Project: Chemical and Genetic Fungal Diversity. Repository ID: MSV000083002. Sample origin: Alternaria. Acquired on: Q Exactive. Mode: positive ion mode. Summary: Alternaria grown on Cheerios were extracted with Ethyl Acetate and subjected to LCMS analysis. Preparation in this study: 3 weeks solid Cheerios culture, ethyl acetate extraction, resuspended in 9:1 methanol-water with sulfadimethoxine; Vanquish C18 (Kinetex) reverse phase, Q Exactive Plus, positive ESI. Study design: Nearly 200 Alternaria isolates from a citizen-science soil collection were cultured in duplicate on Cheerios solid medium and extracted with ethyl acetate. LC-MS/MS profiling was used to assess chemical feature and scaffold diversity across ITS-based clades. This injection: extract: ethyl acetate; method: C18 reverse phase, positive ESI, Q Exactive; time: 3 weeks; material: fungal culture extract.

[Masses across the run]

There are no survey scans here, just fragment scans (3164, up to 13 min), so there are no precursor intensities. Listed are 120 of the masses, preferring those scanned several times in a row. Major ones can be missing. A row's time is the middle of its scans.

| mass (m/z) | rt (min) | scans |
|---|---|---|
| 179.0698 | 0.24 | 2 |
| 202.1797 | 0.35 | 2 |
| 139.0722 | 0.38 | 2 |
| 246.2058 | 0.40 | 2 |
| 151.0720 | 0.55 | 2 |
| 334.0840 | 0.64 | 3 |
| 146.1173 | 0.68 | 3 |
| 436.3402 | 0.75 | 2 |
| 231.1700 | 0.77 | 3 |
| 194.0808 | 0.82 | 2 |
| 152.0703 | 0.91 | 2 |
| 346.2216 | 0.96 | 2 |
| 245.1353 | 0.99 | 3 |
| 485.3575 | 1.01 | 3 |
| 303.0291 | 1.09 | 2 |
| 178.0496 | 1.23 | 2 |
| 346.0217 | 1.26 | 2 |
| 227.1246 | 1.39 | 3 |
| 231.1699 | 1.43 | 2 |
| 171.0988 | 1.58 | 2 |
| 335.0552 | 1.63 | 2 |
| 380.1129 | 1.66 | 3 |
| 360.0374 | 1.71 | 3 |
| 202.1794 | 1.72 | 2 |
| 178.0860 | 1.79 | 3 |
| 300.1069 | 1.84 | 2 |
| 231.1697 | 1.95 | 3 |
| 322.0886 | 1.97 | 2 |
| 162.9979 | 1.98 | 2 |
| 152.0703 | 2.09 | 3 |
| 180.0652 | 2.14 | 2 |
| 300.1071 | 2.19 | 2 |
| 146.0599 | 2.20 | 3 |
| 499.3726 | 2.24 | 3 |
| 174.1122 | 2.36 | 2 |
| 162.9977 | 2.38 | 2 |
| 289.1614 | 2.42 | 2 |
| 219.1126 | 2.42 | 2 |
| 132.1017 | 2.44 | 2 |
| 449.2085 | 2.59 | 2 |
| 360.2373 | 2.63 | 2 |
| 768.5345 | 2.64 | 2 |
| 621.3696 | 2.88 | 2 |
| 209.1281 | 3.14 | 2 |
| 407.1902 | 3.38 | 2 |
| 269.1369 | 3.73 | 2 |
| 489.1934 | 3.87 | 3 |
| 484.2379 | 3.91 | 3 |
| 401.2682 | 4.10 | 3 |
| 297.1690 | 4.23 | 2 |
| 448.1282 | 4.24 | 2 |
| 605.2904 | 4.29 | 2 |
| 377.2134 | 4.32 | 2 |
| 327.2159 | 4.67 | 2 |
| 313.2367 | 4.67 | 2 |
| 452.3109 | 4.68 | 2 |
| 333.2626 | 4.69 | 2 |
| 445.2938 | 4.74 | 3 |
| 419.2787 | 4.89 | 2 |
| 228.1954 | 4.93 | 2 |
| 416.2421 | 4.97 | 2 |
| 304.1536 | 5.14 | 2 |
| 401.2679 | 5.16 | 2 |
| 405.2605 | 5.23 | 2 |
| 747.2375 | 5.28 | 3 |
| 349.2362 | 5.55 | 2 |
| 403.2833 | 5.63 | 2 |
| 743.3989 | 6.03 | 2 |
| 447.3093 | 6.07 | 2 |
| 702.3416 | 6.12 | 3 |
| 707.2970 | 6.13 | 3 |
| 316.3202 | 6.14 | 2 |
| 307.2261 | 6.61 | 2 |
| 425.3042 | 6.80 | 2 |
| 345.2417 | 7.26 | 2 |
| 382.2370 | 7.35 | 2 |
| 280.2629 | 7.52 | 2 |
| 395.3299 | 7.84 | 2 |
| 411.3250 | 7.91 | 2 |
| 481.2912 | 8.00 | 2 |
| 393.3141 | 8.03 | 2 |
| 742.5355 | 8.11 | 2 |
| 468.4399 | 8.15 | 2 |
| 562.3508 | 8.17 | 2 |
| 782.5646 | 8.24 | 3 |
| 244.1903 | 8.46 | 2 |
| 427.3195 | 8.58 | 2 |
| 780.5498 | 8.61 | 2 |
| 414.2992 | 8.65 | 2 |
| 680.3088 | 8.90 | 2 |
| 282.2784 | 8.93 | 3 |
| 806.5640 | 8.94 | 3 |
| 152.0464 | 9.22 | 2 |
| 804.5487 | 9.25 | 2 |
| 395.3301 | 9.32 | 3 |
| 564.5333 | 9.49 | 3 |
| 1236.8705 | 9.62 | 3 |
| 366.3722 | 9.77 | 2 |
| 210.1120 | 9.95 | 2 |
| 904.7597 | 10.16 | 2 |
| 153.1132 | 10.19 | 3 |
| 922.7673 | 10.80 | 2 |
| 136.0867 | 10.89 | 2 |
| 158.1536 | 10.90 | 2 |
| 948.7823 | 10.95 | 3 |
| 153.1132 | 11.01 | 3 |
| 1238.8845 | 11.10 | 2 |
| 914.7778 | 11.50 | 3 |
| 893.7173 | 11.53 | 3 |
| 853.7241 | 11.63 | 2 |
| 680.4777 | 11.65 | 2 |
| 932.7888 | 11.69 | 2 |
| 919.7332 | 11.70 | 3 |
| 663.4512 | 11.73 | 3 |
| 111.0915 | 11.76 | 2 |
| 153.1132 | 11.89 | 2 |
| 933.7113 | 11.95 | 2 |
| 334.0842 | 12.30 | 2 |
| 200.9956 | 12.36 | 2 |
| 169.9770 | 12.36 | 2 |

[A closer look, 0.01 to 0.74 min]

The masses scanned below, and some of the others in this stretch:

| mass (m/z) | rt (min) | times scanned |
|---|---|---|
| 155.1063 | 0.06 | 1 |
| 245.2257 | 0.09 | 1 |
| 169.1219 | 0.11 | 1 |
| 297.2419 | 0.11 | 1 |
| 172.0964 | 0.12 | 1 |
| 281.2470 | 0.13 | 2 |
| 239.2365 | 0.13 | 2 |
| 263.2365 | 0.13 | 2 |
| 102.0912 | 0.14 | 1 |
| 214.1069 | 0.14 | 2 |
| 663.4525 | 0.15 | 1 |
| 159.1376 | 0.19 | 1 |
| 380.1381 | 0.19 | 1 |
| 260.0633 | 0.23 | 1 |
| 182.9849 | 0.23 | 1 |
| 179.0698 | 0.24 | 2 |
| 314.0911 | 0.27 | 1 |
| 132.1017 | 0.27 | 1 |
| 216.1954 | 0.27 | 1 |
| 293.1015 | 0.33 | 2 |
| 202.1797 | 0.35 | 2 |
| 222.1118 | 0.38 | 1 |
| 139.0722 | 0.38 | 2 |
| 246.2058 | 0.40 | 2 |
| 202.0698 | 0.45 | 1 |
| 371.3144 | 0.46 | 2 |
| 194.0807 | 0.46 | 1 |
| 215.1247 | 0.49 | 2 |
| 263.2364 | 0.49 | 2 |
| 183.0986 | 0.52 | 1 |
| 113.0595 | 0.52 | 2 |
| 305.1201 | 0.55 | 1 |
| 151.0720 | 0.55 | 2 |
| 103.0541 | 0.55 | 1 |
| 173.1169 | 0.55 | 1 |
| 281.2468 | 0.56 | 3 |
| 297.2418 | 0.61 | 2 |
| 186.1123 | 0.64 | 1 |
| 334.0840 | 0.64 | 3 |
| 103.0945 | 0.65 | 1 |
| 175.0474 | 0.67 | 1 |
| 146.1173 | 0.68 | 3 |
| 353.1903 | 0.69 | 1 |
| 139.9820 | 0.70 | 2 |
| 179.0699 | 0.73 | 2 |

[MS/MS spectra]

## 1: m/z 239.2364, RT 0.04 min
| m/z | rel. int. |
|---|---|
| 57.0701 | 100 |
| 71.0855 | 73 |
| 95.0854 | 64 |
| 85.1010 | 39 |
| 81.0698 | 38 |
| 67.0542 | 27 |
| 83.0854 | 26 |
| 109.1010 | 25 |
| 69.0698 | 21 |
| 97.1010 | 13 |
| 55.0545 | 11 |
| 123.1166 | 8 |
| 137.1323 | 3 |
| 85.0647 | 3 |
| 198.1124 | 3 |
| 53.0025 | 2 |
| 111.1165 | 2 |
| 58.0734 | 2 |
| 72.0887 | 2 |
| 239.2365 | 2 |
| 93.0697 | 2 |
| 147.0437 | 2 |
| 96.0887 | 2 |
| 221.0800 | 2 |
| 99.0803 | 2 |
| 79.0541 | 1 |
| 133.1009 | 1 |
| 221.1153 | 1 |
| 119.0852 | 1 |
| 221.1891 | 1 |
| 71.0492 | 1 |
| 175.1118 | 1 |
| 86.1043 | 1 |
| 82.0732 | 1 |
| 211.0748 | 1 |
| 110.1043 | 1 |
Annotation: Composition C16H31O+; not identified further. Class: Fatty Acyls.
Fragment ions:
- 55.0545 C4H7+
- 57.0701 C4H9+
- 67.0542 C5H7+
- 69.0698 C5H9+
- 71.0855 C5H11+
- 81.0698 C6H9+
- 83.0854 C6H11+
- 85.1010 C6H13+
- 95.0854 C7H11+
- 97.1010 C7H13+
- 109.1010 C8H13+
- 123.1166 C9H15+
- 239.2365 C16H31O+ precursor

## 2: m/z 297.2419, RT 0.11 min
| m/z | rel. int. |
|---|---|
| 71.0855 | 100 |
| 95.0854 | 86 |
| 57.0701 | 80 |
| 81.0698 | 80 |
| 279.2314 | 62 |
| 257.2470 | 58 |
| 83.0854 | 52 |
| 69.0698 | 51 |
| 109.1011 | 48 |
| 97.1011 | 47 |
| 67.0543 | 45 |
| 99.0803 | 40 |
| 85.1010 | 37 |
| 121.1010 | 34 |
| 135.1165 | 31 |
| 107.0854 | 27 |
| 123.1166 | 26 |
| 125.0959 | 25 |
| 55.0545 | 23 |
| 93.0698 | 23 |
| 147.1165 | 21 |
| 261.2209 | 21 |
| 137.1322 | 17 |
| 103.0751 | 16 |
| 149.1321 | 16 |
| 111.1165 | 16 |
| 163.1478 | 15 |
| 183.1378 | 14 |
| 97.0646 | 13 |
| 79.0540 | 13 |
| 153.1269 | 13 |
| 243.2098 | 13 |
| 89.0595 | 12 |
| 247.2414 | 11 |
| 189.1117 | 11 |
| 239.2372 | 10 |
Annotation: Composition C18H33O3+; not identified further.
Fragment ions:
- 55.0545 C4H7+
- 57.0701 C4H9+
- 67.0543 C5H7+
- 69.0698 C5H9+
- 71.0855 C5H11+
- 79.0540 C6H7+
- 81.0698 C6H9+
- 83.0854 C6H11+
- 85.1010 C6H13+
- 93.0698 C7H9+
- 95.0854 C7H11+
- 97.0646 C6H9O+
- 97.1011 C7H13+
- 99.0803 C6H11O+
- 103.0751 C5H11O2+
- 107.0854 C8H11+
- 109.1011 C8H13+
- 111.1165 C8H15+
- 123.1166 C9H15+
- 125.0959 C8H13O+
- 135.1165 C10H15+
- 137.1322 C10H17+
- 147.1165 C11H15+
- 149.1321 C11H17+
- 153.1269 C10H17O+
- 163.1478 C12H19+
- 183.1378 C11H19O2+
- 239.2372 C16H31O+ (loss of C2H2O2)
- 243.2098 C18H27+ (loss of 3 H2O)
- 261.2209 C18H29O+ (loss of 2 H2O)
- 279.2314 C18H31O2+ (loss of H2O)

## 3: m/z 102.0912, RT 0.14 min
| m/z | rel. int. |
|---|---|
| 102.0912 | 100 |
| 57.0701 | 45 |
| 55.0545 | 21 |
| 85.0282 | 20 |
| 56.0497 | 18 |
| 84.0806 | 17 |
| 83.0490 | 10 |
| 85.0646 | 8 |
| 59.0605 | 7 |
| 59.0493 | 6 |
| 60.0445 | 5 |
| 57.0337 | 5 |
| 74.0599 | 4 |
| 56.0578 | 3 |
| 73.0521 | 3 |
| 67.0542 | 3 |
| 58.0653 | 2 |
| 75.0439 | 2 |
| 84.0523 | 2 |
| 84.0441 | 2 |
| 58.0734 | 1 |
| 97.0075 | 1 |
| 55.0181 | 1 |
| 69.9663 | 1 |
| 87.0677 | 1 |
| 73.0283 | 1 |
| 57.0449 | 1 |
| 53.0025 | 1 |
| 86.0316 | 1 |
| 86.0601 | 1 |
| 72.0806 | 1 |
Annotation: Composition C5H12NO+; not identified further.
Fragment ions:
- 55.0545 C4H7+ (loss of CH5NO)
- 56.0497 C3H6N+ (loss of C2H6O)
- 57.0337 C3H5O+ (loss of C2H7N)
- 57.0701 C4H9+ (loss of CH3NO)
- 58.0653 C3H8N+ (loss of C2H4O)
- 59.0493 C3H7O+ (loss of C2H5N)
- 60.0445 C2H6NO+ (loss of C3H6)
- 67.0542 C5H7+ (loss of H2O + NH3)
- 74.0599 C3H8NO+ (loss of C2H4)
- 84.0806 C5H10N+ (loss of H2O)
- 85.0646 C5H9O+ (loss of NH3)
- 102.0912 C5H12NO+ precursor

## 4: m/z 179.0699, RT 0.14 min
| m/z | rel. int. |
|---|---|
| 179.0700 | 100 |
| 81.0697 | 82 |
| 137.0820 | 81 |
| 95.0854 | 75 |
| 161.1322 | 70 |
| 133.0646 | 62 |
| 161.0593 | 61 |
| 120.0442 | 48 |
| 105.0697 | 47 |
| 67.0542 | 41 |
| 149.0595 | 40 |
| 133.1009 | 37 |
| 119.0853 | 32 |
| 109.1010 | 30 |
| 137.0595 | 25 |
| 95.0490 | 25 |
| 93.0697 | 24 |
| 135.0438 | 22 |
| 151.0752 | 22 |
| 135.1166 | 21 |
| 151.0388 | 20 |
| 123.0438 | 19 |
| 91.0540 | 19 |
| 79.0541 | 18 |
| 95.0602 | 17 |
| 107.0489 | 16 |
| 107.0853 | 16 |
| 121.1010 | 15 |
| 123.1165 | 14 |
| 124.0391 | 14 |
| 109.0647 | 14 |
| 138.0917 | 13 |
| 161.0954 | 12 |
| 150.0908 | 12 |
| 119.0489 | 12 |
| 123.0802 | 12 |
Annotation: Composition C10H11O3+; not identified further.
Fragment ions:
- 67.0542 C5H7+
- 79.0541 C6H7+
- 81.0697 C6H9+ (loss of C4H2O3)
- 91.0540 C7H7+ (loss of C3H4O3)
- 93.0697 C7H9+ (loss of C3H2O3)
- 95.0490 C6H7O+ (loss of C4H4O2)
- 95.0854 C7H11+ (loss of C3O3)
- 105.0697 C8H9+ (loss of C2H2O3)
- 107.0489 C7H7O+ (loss of C3H4O2)
- 107.0853 C8H11+ (loss of C2O3)
- 109.0647 C7H9O+ (loss of C3H2O2)
- 119.0489 C8H7O+ (loss of C2H4O2)
- 123.0438 C7H7O2+ (loss of C3H4O)
- 123.0802 C8H11O+ (loss of C2O2)
- 133.0646 C9H9O+ (loss of CH2O2)
- 135.0438 C8H7O2+ (loss of C2H4O)
- 137.0595 C8H9O2+ (loss of C2H2O)
- 149.0595 C9H9O2+ (loss of CH2O)
- 151.0388 C8H7O3+ (loss of C2H4)
- 151.0752 C9H11O2+ (loss of CO)
- 161.0593 C10H9O2+ (loss of H2O)
- 179.0700 C10H11O3+ precursor

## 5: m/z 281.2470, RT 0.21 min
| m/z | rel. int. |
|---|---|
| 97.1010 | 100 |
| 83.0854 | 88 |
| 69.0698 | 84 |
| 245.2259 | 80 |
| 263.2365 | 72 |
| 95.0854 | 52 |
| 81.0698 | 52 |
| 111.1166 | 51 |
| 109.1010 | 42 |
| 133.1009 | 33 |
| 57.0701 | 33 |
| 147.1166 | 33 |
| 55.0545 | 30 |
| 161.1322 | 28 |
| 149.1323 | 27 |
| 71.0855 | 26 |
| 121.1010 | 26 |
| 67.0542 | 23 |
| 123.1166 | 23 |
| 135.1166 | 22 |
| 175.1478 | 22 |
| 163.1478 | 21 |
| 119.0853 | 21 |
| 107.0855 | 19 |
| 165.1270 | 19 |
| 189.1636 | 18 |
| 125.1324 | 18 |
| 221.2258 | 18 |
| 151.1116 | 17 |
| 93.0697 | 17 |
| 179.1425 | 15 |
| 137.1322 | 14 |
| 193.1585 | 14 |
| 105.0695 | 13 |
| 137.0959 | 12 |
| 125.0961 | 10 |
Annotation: Composition C18H33O2+; not identified further.
Fragment ions:
- 55.0545 C4H7+
- 57.0701 C4H9+
- 67.0542 C5H7+
- 69.0698 C5H9+
- 71.0855 C5H11+
- 81.0698 C6H9+
- 83.0854 C6H11+
- 93.0697 C7H9+
- 95.0854 C7H11+
- 97.1010 C7H13+
- 105.0695 C8H9+
- 107.0855 C8H11+
- 109.1010 C8H13+
- 111.1166 C8H15+
- 119.0853 C9H11+
- 123.1166 C9H15+
- 125.0961 C8H13O+
- 125.1324 C9H17+
- 133.1009 C10H13+
- 135.1166 C10H15+
- 137.0959 C9H13O+
- 137.1322 C10H17+
- 147.1166 C11H15+
- 149.1323 C11H17+
- 151.1116 C10H15O+
- 163.1478 C12H19+
- 165.1270 C11H17O+
- 179.1425 C12H19O+
- 193.1585 C13H21O+ (loss of C5H12O)
- 221.2258 C16H29+ (loss of C2H4O2)
- 245.2259 C18H29+ (loss of 2 H2O)
- 263.2365 C18H31O+ (loss of H2O)

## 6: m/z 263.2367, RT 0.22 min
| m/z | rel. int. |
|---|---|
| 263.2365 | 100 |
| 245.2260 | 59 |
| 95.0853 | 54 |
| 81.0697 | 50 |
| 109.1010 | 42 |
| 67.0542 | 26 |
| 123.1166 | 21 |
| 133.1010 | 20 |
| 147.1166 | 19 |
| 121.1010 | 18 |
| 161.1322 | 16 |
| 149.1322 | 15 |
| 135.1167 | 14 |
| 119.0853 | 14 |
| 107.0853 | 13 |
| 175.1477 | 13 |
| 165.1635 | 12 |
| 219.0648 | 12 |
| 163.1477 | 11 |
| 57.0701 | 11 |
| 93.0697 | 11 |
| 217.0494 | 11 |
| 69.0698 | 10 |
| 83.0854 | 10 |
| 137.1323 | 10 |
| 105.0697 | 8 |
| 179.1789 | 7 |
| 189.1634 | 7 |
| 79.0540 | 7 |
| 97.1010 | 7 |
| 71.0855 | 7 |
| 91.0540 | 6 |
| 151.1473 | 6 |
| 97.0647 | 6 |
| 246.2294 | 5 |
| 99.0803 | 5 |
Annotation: Composition C18H31O+; not identified further. Class: Fatty Acyls.
Fragment ions:
- 57.0701 C4H9+
- 67.0542 C5H7+
- 69.0698 C5H9+
- 71.0855 C5H11+
- 79.0540 C6H7+
- 81.0697 C6H9+
- 83.0854 C6H11+
- 91.0540 C7H7+
- 93.0697 C7H9+
- 95.0853 C7H11+
- 97.0647 C6H9O+
- 97.1010 C7H13+
- 99.0803 C6H11O+
- 105.0697 C8H9+
- 107.0853 C8H11+
- 109.1010 C8H13+
- 119.0853 C9H11+
- 123.1166 C9H15+
- 133.1010 C10H13+
- 135.1167 C10H15+
- 137.1323 C10H17+
- 147.1166 C11H15+
- 149.1322 C11H17+
- 151.1473 C11H19+
- 161.1322 C12H17+
- 163.1477 C12H19+
- 165.1635 C12H21+ (loss of C6H10O)
- 175.1477 C13H19+ (loss of C5H12O)
- 179.1789 C13H23+ (loss of C5H8O)
- 189.1634 C14H21+ (loss of C4H10O)
- 245.2260 C18H29+ (loss of H2O)
- 263.2365 C18H31O+ precursor

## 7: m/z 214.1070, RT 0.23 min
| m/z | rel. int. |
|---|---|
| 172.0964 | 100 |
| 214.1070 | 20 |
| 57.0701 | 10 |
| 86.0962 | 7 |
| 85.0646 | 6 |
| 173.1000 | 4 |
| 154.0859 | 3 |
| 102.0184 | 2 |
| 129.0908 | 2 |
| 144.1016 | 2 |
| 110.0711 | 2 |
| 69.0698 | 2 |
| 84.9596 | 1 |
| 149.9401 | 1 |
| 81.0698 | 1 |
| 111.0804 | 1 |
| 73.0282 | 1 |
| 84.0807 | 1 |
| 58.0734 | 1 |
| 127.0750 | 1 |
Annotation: Composition C10H16NO4+; not identified further. Possibly formed in the source.
Fragment ions:
- 57.0701 C4H9+
- 85.0646 C5H9O+
- 86.0962 C5H12N+
- 172.0964 C8H14NO3+ (loss of C2H2O)
- 214.1070 C10H16NO4+ precursor

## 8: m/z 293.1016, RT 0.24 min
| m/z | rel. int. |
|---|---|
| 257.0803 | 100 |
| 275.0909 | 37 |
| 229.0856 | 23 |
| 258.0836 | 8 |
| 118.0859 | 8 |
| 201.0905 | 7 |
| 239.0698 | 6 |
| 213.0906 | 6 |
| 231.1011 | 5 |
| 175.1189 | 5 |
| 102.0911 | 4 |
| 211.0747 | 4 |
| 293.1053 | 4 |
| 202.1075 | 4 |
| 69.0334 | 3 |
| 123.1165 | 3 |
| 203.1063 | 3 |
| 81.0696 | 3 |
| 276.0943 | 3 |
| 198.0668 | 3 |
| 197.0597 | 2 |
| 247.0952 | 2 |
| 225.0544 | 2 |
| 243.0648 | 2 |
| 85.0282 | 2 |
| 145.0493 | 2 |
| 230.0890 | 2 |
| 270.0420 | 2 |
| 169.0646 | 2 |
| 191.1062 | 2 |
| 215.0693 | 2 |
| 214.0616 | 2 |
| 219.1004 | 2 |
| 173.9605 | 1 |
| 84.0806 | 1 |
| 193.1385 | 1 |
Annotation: Tentative: Altenuene (C15H16O6, [M+H]+), COc1cc(O)c2c(c1)C1=CC(O)C(O)CC1(C)OC2=O, or a close isomer. Compound class: Organoheterocyclic compounds > Benzopyrans.
Fragment ions:
- 69.0334 C4H5O+
- 169.0646 C12H9O+
- 191.1062 C12H15O2+
- 197.0597 C13H9O2+
- 201.0905 C13H13O2+ (loss of C2H4O4)
- 203.1063 C13H15O2+ (loss of C2H2O4)
- 211.0747 C14H11O2+
- 213.0906 C14H13O2+ (loss of CH4O4)
- 215.0693 C13H11O3+ (loss of C2H6O3)
- 225.0544 C14H9O3+
- 229.0856 C14H13O3+ (loss of CH2O2 + H2O)
- 231.1011 C14H15O3+ (loss of CH2O3)
- 239.0698 C15H11O3+ (loss of 3 H2O)
- 257.0803 C15H13O4+ (loss of 2 H2O)
- 275.0909 C15H15O5+ (loss of H2O)

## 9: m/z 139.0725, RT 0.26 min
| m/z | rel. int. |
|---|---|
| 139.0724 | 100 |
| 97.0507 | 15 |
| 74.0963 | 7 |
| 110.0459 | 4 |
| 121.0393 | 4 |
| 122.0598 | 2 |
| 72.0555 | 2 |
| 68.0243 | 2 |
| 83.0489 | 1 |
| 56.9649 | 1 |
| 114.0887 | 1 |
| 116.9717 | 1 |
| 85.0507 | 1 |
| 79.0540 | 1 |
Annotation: Composition C4H7N6+; not identified further. Possibly formed in the source.

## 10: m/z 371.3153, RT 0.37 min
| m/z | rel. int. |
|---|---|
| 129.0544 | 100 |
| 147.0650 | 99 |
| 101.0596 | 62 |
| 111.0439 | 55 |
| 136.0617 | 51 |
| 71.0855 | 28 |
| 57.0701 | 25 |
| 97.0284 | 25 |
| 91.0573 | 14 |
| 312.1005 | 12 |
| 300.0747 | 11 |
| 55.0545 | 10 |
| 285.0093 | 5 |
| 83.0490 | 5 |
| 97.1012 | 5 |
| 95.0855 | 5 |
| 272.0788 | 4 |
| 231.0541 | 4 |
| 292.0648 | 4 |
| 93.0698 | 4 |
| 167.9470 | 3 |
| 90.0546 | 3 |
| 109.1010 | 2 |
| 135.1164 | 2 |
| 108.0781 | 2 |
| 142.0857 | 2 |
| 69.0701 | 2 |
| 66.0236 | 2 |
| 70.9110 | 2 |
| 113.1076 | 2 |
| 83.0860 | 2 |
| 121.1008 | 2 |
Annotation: [M+H]+ of C22H42O4. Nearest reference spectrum Di(2-ethylhexyl) adipate, CCCCC(CC)COC(=O)CCCCC(=O)OCC(CC)CCCC; the fit is partial, so an isomer is as likely. Belongs to Lipids and lipid-like molecules / Fatty Acyls.
Fragment ions:
- 55.0545 C4H7+
- 57.0701 C4H9+
- 71.0855 C5H11+
- 83.0490 C5H7O+
- 101.0596 C5H9O2+
- 111.0439 C6H7O2+
- 129.0544 C6H9O3+
- 147.0650 C6H11O4+

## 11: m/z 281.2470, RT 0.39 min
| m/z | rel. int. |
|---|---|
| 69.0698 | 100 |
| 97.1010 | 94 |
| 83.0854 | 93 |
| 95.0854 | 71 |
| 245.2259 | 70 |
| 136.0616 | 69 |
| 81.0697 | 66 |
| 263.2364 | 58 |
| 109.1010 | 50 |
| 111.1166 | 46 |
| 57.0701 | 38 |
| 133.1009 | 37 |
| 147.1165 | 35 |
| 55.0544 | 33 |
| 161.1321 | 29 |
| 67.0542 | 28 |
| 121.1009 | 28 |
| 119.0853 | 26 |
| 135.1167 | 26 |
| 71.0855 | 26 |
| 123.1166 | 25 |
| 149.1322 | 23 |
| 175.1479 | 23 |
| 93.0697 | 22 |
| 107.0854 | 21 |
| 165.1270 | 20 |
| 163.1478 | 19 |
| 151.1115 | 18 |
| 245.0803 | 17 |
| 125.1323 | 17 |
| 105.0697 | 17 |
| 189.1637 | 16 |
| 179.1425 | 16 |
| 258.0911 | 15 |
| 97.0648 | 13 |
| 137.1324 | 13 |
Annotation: Composition C18H33O2+; not identified further. Class: Fatty Acyls.
Fragment ions:
- 55.0544 C4H7+
- 57.0701 C4H9+
- 67.0542 C5H7+
- 69.0698 C5H9+
- 71.0855 C5H11+
- 81.0697 C6H9+
- 83.0854 C6H11+
- 93.0697 C7H9+
- 95.0854 C7H11+
- 97.0648 C6H9O+
- 97.1010 C7H13+
- 105.0697 C8H9+
- 107.0854 C8H11+
- 109.1010 C8H13+
- 111.1166 C8H15+
- 119.0853 C9H11+
- 123.1166 C9H15+
- 125.1323 C9H17+
- 133.1009 C10H13+
- 135.1167 C10H15+
- 137.1324 C10H17+
- 147.1165 C11H15+
- 149.1322 C11H17+
- 151.1115 C10H15O+
- 163.1478 C12H19+
- 165.1270 C11H17O+
- 179.1425 C12H19O+
- 245.2259 C18H29+ (loss of 2 H2O)
- 263.2364 C18H31O+ (loss of H2O)

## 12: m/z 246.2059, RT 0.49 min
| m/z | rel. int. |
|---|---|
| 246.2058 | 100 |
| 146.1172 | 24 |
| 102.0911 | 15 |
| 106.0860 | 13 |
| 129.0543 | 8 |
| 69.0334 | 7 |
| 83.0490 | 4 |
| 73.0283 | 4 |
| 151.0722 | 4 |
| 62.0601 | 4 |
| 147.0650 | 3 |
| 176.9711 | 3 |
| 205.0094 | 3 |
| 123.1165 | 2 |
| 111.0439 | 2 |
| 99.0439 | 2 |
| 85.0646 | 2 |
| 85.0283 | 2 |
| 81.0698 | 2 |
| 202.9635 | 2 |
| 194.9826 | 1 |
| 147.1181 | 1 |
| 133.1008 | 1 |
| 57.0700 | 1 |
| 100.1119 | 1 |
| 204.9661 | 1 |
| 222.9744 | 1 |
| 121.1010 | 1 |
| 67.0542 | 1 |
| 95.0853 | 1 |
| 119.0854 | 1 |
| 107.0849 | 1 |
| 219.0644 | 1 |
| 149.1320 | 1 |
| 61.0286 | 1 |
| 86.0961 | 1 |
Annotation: Composition C13H28NO3+; not identified further.
Fragment ions:
- 57.0700 C4H9+
- 62.0601 C2H8NO+
- 67.0542 C5H7+
- 69.0334 C4H5O+
- 73.0283 C3H5O2+
- 81.0698 C6H9+
- 83.0490 C5H7O+
- 85.0283 C4H5O2+
- 85.0646 C5H9O+
- 95.0853 C7H11+
- 99.0439 C5H7O2+
- 100.1119 C6H14N+
- 102.0911 C5H12NO+
- 106.0860 C4H12NO2+
- 107.0849 C8H11+
- 111.0439 C6H7O2+
- 119.0854 C9H11+
- 123.1165 C9H15+
- 129.0543 C6H9O3+
- 133.1008 C10H13+
- 146.1172 C7H16NO2+
- 149.1320 C11H17+
- 246.2058 C13H28NO3+ precursor

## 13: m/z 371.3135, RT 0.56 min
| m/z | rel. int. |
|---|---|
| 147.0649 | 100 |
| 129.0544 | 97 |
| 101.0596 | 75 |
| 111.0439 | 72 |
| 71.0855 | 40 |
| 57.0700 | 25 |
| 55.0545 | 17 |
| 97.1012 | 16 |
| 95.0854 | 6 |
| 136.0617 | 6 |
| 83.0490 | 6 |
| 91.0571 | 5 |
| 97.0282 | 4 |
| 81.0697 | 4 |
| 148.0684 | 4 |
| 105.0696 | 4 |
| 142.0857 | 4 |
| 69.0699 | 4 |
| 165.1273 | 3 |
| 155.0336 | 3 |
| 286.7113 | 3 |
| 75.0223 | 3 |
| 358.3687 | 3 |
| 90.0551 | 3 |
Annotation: Level 2: Di(2-ethylhexyl) adipate | C22H42O4 | [M+H]+ | CCCCC(CC)COC(=O)CCCCC(=O)OCC(CC)CCCC.
Fragment ions:
- 55.0545 C4H7+
- 57.0700 C4H9+ (*CCCC)
- 71.0855 C5H11+
- 83.0490 C5H7O+
- 101.0596 C5H9O2+
- 111.0439 C6H7O2+
- 129.0544 C6H9O3+
- 147.0649 C6H11O4+

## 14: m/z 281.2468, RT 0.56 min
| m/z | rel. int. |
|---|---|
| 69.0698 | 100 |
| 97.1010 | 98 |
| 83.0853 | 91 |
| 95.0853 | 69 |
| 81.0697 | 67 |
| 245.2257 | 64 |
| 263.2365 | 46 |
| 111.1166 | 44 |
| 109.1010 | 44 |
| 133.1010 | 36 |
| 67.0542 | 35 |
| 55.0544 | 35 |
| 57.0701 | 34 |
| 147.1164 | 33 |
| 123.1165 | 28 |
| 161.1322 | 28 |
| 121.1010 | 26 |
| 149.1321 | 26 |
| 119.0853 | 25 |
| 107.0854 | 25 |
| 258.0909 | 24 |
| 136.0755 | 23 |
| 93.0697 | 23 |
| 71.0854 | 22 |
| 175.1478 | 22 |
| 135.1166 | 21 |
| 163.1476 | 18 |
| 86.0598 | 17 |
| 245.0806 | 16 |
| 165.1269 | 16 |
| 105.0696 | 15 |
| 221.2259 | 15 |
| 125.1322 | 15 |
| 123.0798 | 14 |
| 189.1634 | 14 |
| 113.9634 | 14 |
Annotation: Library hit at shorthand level: FA 18:2 | C18H32O2 | [M+H]+.
Fragment ions:
- 57.0701 C4H9+
- 67.0542 C5H7+
- 69.0698 C5H9+
- 71.0854 C5H11+
- 81.0697 C6H9+
- 83.0853 C6H11+
- 93.0697 C7H9+
- 95.0853 C7H11+
- 97.1010 C7H13+
- 105.0696 C8H9+
- 107.0854 C8H11+
- 109.1010 C8H13+
- 111.1166 C8H15+
- 119.0853 C9H11+
- 123.0798 C8H11O+
- 123.1165 C9H15+
- 125.1322 C9H17+
- 133.1010 C10H13+
- 135.1166 C10H15+
- 147.1164 C11H15+
- 149.1321 C11H17+
- 163.1476 C12H19+
- 165.1269 C11H17O+
- 221.2259 C16H29+ (loss of C2H4O2)
- 245.2257 C18H29+ (loss of 2 H2O)
- 263.2365 C18H31O+ (loss of H2O)

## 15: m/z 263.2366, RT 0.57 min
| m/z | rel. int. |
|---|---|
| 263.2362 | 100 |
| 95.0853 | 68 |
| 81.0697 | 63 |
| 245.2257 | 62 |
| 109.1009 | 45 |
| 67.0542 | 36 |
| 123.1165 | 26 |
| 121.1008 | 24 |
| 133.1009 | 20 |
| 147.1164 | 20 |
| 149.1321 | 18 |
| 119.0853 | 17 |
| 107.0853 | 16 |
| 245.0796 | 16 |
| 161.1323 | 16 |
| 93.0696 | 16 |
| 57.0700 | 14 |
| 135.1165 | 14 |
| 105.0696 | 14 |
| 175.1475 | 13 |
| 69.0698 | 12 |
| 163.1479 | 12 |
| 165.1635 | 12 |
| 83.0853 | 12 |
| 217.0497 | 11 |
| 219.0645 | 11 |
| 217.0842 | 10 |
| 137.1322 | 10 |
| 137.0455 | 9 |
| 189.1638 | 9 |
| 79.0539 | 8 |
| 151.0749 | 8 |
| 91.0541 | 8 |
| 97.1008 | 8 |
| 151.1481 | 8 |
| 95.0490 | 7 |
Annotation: Composition C18H31O+; not identified further. Class: Fatty Acyls.
Fragment ions:
- 57.0700 C4H9+
- 67.0542 C5H7+
- 69.0698 C5H9+
- 79.0539 C6H7+
- 81.0697 C6H9+
- 83.0853 C6H11+
- 91.0541 C7H7+
- 93.0696 C7H9+
- 95.0490 C6H7O+
- 95.0853 C7H11+
- 97.1008 C7H13+
- 105.0696 C8H9+
- 107.0853 C8H11+
- 109.1009 C8H13+
- 119.0853 C9H11+
- 123.1165 C9H15+
- 133.1009 C10H13+
- 135.1165 C10H15+
- 137.1322 C10H17+
- 147.1164 C11H15+
- 149.1321 C11H17+
- 151.1481 C11H19+
- 161.1323 C12H17+
- 163.1479 C12H19+
- 165.1635 C12H21+ (loss of C6H10O)
- 175.1475 C13H19+ (loss of C5H12O)
- 189.1638 C14H21+ (loss of C4H10O)
- 245.2257 C18H29+ (loss of H2O)
- 263.2362 C18H31O+ precursor

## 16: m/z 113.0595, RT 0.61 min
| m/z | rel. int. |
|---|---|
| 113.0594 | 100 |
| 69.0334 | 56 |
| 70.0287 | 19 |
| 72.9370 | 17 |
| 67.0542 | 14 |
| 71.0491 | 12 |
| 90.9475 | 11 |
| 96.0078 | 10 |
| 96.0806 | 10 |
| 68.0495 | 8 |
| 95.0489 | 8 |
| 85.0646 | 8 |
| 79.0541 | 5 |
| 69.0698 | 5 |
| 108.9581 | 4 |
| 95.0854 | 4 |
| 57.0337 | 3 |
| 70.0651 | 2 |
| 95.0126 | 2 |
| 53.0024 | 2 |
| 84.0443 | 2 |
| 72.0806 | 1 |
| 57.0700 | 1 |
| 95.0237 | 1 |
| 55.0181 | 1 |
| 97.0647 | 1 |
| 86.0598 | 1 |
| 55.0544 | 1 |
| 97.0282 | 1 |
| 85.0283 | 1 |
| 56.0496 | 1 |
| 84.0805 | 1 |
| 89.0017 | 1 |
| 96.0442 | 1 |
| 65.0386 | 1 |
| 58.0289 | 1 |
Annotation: Composition C6H9O2+; not identified further.
Fragment ions:
- 57.0337 C3H5O+ (loss of C3H4O)
- 67.0542 C5H7+ (loss of CH2O2)
- 69.0334 C4H5O+ (loss of C2H4O)
- 69.0698 C5H9+ (loss of CO2)
- 71.0491 C4H7O+ (loss of C2H2O)
- 85.0646 C5H9O+ (loss of CO)
- 95.0489 C6H7O+ (loss of H2O)
- 113.0594 C6H9O2+ precursor
Ranked candidates for C6H10O3 [M+H-H2O]+:
- (Hydroxyethyl)methacrylate, C=C(C)C(=O)OCCO: 0.14
- other: 0.86

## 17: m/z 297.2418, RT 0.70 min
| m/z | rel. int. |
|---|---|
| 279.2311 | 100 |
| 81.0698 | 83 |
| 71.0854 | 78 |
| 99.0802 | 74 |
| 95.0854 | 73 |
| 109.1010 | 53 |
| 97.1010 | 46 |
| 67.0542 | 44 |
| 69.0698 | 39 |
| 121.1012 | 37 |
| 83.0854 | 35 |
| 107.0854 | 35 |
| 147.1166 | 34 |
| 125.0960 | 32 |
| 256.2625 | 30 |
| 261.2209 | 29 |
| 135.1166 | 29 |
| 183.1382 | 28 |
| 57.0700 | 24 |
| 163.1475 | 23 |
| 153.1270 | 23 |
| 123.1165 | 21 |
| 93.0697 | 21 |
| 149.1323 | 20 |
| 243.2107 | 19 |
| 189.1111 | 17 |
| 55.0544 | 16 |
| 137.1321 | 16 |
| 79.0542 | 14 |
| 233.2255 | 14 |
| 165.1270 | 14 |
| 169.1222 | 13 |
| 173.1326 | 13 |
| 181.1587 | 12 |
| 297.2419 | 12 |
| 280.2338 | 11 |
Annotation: Composition C18H33O3+; not identified further.
Fragment ions:
- 55.0544 C4H7+
- 57.0700 C4H9+
- 67.0542 C5H7+
- 69.0698 C5H9+
- 71.0854 C5H11+
- 79.0542 C6H7+
- 81.0698 C6H9+
- 83.0854 C6H11+
- 93.0697 C7H9+
- 95.0854 C7H11+
- 97.1010 C7H13+
- 99.0802 C6H11O+
- 107.0854 C8H11+
- 109.1010 C8H13+
- 123.1165 C9H15+
- 125.0960 C8H13O+
- 135.1166 C10H15+
- 137.1321 C10H17+
- 147.1166 C11H15+
- 149.1323 C11H17+
- 153.1270 C10H17O+
- 163.1475 C12H19+
- 165.1270 C11H17O+
- 169.1222 C10H17O2+
- 181.1587 C12H21O+
- 183.1382 C11H19O2+
- 233.2255 C17H29+ (loss of CH2O2 + H2O)
- 243.2107 C18H27+ (loss of 3 H2O)
- 261.2209 C18H29O+ (loss of 2 H2O)
- 279.2311 C18H31O2+ (loss of H2O)
- 297.2419 C18H33O3+ precursor

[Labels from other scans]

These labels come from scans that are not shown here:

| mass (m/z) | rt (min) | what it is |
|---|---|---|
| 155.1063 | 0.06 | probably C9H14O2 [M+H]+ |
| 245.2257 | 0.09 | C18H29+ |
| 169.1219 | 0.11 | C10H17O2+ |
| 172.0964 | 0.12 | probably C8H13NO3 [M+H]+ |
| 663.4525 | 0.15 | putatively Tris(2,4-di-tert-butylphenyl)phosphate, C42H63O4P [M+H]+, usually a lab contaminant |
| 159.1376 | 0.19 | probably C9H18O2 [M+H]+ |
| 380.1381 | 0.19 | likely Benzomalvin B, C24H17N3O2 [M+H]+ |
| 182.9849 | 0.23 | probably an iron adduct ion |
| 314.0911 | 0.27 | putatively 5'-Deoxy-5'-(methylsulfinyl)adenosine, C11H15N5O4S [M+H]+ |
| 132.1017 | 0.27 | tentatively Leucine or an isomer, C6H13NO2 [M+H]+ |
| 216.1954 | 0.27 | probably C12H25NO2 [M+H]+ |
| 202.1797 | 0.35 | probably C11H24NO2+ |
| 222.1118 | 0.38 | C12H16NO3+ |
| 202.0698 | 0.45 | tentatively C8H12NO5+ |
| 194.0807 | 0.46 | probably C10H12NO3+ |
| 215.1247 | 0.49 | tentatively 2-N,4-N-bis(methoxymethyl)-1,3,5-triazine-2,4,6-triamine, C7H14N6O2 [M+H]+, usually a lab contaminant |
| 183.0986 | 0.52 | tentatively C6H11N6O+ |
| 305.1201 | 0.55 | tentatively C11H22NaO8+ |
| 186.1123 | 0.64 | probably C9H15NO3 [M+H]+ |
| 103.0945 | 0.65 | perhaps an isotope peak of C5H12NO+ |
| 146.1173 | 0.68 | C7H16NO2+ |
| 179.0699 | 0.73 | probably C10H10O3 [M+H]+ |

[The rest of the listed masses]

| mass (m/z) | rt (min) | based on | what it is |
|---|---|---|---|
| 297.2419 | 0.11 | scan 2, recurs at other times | C18H33O3+ (perhaps background, or a peak's tail) |
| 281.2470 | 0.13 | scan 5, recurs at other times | C18H33O2+ (perhaps background, or a peak's tail) |
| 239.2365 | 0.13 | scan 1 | C16H31O+ |
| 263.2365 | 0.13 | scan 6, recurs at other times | C18H31O+ (perhaps background, or a peak's tail) |
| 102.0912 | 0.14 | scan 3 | C5H12NO+ |
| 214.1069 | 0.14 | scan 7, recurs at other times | C10H16NO4+ (perhaps background, or a peak's tail) |
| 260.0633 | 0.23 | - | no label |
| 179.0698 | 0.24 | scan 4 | C10H11O3+ |
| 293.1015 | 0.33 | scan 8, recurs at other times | tentatively Altenuene or an isomer, C15H16O6 [M+H]+ (perhaps background, or a peak's tail) |
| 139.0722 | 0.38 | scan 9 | C4H7N6+ |
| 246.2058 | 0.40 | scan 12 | C13H28NO3+ |
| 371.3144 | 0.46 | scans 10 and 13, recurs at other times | putatively Di(2-ethylhexyl) adipate, C22H42O4 [M+H]+, usually a lab contaminant (perhaps background, or a peak's tail) |
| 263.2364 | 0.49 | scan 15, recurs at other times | C18H31O+ (perhaps background, or a peak's tail) |
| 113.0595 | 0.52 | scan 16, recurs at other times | C6H9O2+ (perhaps background, or a peak's tail) |
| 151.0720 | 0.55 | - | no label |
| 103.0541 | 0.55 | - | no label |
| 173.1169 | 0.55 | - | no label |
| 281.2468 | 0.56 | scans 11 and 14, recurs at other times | putatively FA 18:2, C18H32O2 [M+H]+ (perhaps background, or a peak's tail) |
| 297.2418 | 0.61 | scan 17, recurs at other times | C18H33O3+ (perhaps background, or a peak's tail) |
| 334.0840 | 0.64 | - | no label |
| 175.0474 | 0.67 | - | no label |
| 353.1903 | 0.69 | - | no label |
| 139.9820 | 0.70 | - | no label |